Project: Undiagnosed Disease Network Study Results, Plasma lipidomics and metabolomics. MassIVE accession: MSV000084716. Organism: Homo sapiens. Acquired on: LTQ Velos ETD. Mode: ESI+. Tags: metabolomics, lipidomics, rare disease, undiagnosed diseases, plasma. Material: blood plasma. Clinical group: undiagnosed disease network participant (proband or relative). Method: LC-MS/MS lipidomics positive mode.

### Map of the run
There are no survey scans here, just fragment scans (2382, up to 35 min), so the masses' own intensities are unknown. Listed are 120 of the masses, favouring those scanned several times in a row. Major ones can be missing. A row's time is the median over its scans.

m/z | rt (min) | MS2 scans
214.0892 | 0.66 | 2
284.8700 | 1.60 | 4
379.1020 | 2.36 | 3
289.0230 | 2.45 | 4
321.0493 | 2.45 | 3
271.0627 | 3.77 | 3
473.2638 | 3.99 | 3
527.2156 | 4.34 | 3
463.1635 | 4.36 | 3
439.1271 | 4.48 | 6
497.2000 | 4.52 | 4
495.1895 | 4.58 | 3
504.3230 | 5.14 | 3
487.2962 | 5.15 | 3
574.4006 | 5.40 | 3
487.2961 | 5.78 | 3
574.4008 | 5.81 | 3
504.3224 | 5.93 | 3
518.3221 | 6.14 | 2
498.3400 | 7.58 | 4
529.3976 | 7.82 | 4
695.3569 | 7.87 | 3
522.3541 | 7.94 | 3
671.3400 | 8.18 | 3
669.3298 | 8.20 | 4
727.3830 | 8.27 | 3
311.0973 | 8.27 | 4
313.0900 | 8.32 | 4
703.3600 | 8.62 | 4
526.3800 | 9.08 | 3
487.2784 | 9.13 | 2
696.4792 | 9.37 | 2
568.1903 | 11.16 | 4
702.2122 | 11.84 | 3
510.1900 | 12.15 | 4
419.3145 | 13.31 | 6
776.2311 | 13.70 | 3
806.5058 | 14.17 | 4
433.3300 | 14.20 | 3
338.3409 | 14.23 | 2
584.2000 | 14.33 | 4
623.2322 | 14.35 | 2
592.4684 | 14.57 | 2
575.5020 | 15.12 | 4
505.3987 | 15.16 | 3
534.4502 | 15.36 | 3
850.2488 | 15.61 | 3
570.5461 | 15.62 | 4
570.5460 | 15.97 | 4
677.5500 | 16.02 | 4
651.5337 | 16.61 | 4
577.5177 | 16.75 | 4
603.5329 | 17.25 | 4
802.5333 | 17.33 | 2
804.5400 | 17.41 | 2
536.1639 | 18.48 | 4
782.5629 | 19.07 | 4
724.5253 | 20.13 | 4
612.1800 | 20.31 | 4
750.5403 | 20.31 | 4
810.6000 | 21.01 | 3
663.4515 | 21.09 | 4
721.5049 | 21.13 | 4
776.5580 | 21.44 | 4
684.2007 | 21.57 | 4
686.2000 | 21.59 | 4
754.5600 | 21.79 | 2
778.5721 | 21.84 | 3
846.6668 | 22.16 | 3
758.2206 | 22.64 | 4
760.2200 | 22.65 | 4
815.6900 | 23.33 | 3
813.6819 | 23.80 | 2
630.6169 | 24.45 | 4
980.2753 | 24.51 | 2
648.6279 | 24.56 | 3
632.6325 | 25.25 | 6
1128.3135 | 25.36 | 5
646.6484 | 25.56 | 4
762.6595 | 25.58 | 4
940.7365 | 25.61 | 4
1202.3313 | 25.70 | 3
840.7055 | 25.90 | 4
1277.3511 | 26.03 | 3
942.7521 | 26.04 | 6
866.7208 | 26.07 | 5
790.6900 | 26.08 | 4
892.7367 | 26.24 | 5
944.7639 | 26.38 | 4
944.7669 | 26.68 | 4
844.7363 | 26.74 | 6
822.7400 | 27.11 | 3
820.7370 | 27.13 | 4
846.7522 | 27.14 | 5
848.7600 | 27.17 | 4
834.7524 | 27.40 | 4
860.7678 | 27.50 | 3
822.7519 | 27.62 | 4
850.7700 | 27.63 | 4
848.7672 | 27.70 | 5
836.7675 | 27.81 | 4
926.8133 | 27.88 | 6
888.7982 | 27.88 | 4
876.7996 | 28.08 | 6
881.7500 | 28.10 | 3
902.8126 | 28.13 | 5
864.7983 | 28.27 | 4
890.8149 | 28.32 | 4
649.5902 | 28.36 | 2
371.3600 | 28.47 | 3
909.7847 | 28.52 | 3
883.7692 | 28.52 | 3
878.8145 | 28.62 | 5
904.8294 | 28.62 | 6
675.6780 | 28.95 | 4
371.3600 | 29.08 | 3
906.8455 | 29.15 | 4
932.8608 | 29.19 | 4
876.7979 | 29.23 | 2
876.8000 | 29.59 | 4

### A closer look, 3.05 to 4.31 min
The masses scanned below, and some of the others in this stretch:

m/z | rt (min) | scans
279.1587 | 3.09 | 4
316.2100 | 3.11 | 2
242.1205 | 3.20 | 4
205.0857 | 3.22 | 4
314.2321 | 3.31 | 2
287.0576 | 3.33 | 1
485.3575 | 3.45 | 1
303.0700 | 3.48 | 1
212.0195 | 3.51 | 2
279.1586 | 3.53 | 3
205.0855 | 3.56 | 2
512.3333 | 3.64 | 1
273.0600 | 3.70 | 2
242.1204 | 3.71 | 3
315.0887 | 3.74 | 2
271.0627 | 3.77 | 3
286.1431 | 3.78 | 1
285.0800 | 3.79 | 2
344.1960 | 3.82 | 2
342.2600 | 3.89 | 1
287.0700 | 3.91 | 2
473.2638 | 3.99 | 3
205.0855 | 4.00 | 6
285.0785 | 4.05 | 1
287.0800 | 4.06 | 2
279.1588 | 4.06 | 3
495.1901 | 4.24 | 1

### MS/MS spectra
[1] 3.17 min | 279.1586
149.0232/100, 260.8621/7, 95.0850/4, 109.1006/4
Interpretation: Tentatively Dibutyl phthalate, CCCCOC(=O)c1ccccc1C(=O)OCCCC or a related isomer (C16H22O4, [M+H]+).

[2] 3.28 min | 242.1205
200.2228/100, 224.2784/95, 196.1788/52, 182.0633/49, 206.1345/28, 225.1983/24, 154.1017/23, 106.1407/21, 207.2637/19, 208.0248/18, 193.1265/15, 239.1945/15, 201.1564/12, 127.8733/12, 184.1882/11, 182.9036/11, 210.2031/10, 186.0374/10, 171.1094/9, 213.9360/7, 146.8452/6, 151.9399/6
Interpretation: Best ion formula, uncertain: C12H20NO2S+. This scan alone may not settle the call. Much of the strong signal is not assigned to this ion.

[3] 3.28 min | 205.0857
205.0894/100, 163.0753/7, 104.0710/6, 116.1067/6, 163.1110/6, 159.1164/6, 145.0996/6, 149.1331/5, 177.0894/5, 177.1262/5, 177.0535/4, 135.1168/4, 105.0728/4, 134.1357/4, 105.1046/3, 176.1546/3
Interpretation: Best ion formula, uncertain: C12H13O3+. This scan alone may not settle the call.

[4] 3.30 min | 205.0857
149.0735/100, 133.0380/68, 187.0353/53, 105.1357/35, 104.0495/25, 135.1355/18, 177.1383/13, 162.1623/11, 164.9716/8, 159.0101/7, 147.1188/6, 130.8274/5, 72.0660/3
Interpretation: Best ion formula, uncertain: C12H13O3+. This scan alone may not settle the call. Much of the strong signal is not assigned to this ion.

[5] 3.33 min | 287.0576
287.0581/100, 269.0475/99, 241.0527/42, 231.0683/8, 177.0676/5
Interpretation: Peaks explained: 269.0475 C15H10ClN2O+, 241.0527 C14H10ClN2+, 231.0683 C13H12ClN2+. Ion formula C15H12ClN2O2+; adduct and structure open.

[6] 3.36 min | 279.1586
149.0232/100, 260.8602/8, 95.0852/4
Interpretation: Ion C16H23O4+, likely [M+H]+ of C16H22O4; structure open.

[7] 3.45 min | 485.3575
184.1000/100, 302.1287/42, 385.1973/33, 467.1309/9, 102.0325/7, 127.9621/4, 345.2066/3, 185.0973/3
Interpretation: Ion C26H49N2O6+, likely [M+H]+ of C26H48N2O6; structure open. This scan alone may not settle the call.
Possible structures for C26H48N2O6 [M+H]+ (probability): CC1(C)CC(OC(=O)CCC(=O)OC2CC(C)(C)N(CCO)C(C)(C)C2)CC(C)(C)N1CCO: 40%; CCON1C(C)(C)CC(OC(=O)CCC(=O)OC2CC(C)(C)N(OCC)C(C)(C)C2)CC1(C)C: 4%; something else: 56%

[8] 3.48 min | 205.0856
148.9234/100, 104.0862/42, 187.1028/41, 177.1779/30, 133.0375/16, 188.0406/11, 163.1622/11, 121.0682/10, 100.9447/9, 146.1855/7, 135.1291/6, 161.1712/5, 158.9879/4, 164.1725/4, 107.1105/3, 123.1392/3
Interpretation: Best ion formula, uncertain: C12H13O3+. This scan alone may not settle the call. Much of the strong signal is not assigned to this ion.

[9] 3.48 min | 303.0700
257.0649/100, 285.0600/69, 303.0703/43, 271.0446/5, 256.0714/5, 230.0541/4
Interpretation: C12H15O9+ fits the precursor's mass; [M+H]+ of C12H14O9. Structure not assigned.

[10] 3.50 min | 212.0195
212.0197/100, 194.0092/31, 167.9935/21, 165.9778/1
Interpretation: [M+H]+ of C9H9NOS2, probably 2-(1,3-benzothiazol-2-ylsulfanyl)ethanol, OCCSc1nc2ccccc2s1.
Possible structures for C9H9NOS2 [M+H]+ (probability): 2-(1,3-benzothiazol-2-ylsulfanyl)ethanol, OCCSc1nc2ccccc2s1: 79%; something else: 21%

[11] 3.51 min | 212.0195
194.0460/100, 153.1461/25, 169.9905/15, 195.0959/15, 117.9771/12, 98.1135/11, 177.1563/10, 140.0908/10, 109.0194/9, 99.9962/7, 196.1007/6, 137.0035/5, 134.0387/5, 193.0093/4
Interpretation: Ion formula C9H10NOS2+; adduct and structure open. This scan alone may not settle the call. Much of the strong signal is not assigned to this ion.

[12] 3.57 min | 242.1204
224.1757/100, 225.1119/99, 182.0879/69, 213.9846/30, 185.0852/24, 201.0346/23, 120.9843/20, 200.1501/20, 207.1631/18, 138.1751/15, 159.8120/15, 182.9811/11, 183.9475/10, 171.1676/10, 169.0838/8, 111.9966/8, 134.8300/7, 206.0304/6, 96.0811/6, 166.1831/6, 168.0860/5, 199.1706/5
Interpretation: Best ion formula, uncertain: C12H20NO2S+. This scan alone may not settle the call. Much of the strong signal is not assigned to this ion.

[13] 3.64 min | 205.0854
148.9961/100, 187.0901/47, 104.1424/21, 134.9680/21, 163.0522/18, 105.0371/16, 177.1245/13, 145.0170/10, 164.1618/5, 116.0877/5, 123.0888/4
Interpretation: Best ion formula, uncertain: C12H13O3+. This scan alone may not settle the call. Much of the strong signal is not assigned to this ion.

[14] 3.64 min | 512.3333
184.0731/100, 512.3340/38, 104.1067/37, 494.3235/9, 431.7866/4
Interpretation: Fragments: 494.3235 C24H49NO7P+, 184.0731 C5H15NO4P+, 104.1067 C5H14NO+. A weak lead: LPC 16:0;O, C24H50NO8P, [M+H]+.

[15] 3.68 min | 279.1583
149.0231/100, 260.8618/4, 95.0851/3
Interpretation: Ion C16H23O4+, likely [M+H]+ of C16H22O4; structure open.

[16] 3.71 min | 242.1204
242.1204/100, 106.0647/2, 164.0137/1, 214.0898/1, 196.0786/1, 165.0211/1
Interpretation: Ion C12H20NO2S+, likely [M+H]+ of C12H19NO2S; structure open. This scan alone may not settle the call.

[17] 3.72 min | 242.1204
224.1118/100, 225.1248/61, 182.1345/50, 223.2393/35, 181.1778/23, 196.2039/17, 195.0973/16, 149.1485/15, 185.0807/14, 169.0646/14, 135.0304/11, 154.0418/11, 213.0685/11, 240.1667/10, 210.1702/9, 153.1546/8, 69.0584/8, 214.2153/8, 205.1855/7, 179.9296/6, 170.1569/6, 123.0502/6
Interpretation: Best ion formula, uncertain: C12H20NO2S+. This scan alone may not settle the call. Much of the strong signal is not assigned to this ion.

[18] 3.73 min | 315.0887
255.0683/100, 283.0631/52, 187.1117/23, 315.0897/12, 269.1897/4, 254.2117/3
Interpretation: Best ion formula, uncertain: C17H16ClN2O2+.
Possible structures for C17H15ClN2O2 [M+H]+ (probability): COC1N=C(c2ccccc2)c2cc(Cl)ccc2N(C)C1=O: 42%; COCN1C(=O)CN=C(c2ccccc2)c2cc(Cl)ccc21: 6%; something else: 52%

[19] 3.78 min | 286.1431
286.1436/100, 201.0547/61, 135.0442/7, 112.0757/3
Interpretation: Assigned ions: 201.0547 C12H9O3+, 135.0442 C8H7O2+, 112.0757 C6H10NO+. Ion formula C17H20NO3+; adduct and structure open.

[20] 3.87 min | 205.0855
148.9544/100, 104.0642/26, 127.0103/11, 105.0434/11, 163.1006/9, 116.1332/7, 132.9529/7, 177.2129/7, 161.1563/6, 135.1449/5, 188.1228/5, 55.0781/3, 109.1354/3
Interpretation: Best ion formula, uncertain: C12H13O3+. This scan alone may not settle the call. Much of the strong signal is not assigned to this ion.

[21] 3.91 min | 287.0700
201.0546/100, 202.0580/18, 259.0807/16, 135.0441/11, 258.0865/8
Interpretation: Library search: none. Tentative formulas, best first: C19H11O3+ 0.15.

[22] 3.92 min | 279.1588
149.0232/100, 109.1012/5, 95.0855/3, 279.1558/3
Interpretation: Tentatively Dibutyl phthalate, CCCCOC(=O)c1ccccc1C(=O)OCCCC or a related isomer (C16H22O4, [M+H]+).

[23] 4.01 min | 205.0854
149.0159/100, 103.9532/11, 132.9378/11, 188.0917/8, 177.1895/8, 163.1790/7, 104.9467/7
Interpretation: Best ion formula, uncertain: C12H13O3+. This scan alone may not settle the call. Much of the strong signal is not assigned to this ion.

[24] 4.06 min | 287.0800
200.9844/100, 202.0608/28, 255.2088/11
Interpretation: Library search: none. Tentative formulas, best first: C10H15N4O4S+ 0.37.

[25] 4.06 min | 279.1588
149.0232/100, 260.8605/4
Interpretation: Tentatively Dibutyl phthalate, CCCCOC(=O)c1ccccc1C(=O)OCCCC or a related isomer (C16H22O4, [M+H]+).

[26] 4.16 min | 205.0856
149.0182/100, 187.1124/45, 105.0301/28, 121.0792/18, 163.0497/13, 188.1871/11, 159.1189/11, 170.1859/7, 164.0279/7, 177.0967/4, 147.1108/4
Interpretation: Best ion formula, uncertain: C12H13O3+. This scan alone may not settle the call. Much of the strong signal is not assigned to this ion.

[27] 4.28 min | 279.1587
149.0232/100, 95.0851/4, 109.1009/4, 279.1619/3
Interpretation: Tentatively Dibutyl phthalate, CCCCOC(=O)c1ccccc1C(=O)OCCCC or a related isomer (C16H22O4, [M+H]+).

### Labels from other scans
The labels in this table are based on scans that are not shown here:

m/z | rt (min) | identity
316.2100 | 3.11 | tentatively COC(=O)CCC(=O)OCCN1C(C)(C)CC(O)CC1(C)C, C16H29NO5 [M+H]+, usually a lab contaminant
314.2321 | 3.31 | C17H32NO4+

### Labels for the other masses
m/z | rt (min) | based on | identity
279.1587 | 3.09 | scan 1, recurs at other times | tentatively Dibutyl phthalate or an isomer, C16H22O4 [M+H]+, usually a lab contaminant (perhaps background, or a peak's tail)
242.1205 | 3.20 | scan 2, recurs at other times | tentatively C12H20NO2S+ (the spectrum may be mixed) (perhaps background, or a peak's tail)
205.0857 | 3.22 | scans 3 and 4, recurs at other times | tentatively C12H13O3+ (perhaps background, or a peak's tail)
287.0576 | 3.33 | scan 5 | C15H12ClN2O2+
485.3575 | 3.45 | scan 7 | probably C26H48N2O6 [M+H]+
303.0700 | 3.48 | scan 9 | probably C12H14O9 [M+H]+
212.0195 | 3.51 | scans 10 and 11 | likely 2-(1,3-benzothiazol-2-ylsulfanyl)ethanol, C9H9NOS2 [M+H]+, usually a lab contaminant
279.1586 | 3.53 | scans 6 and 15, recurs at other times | probably C16H22O4 [M+H]+ (perhaps background, or a peak's tail)
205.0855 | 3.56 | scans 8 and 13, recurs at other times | tentatively C12H13O3+ (the spectrum may be mixed) (perhaps background, or a peak's tail)
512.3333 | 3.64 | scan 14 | tentatively LPC 16:0;O, C24H50NO8P [M+H]+
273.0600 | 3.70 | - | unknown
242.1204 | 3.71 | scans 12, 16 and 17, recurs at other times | probably C12H19NO2S [M+H]+ (perhaps background, or a peak's tail)
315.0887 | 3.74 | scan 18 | tentatively C17H16ClN2O2+
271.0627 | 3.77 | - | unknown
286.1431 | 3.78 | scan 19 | C17H20NO3+
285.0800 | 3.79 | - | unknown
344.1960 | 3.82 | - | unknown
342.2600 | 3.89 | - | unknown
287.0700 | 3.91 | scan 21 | unknown
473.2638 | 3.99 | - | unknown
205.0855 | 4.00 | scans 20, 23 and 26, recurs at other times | tentatively C12H13O3+ (the spectrum may be mixed) (perhaps background, or a peak's tail)
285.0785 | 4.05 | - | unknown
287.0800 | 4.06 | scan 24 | unknown
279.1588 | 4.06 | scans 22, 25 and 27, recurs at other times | tentatively Dibutyl phthalate or an isomer, C16H22O4 [M+H]+, usually a lab contaminant (perhaps background, or a peak's tail)
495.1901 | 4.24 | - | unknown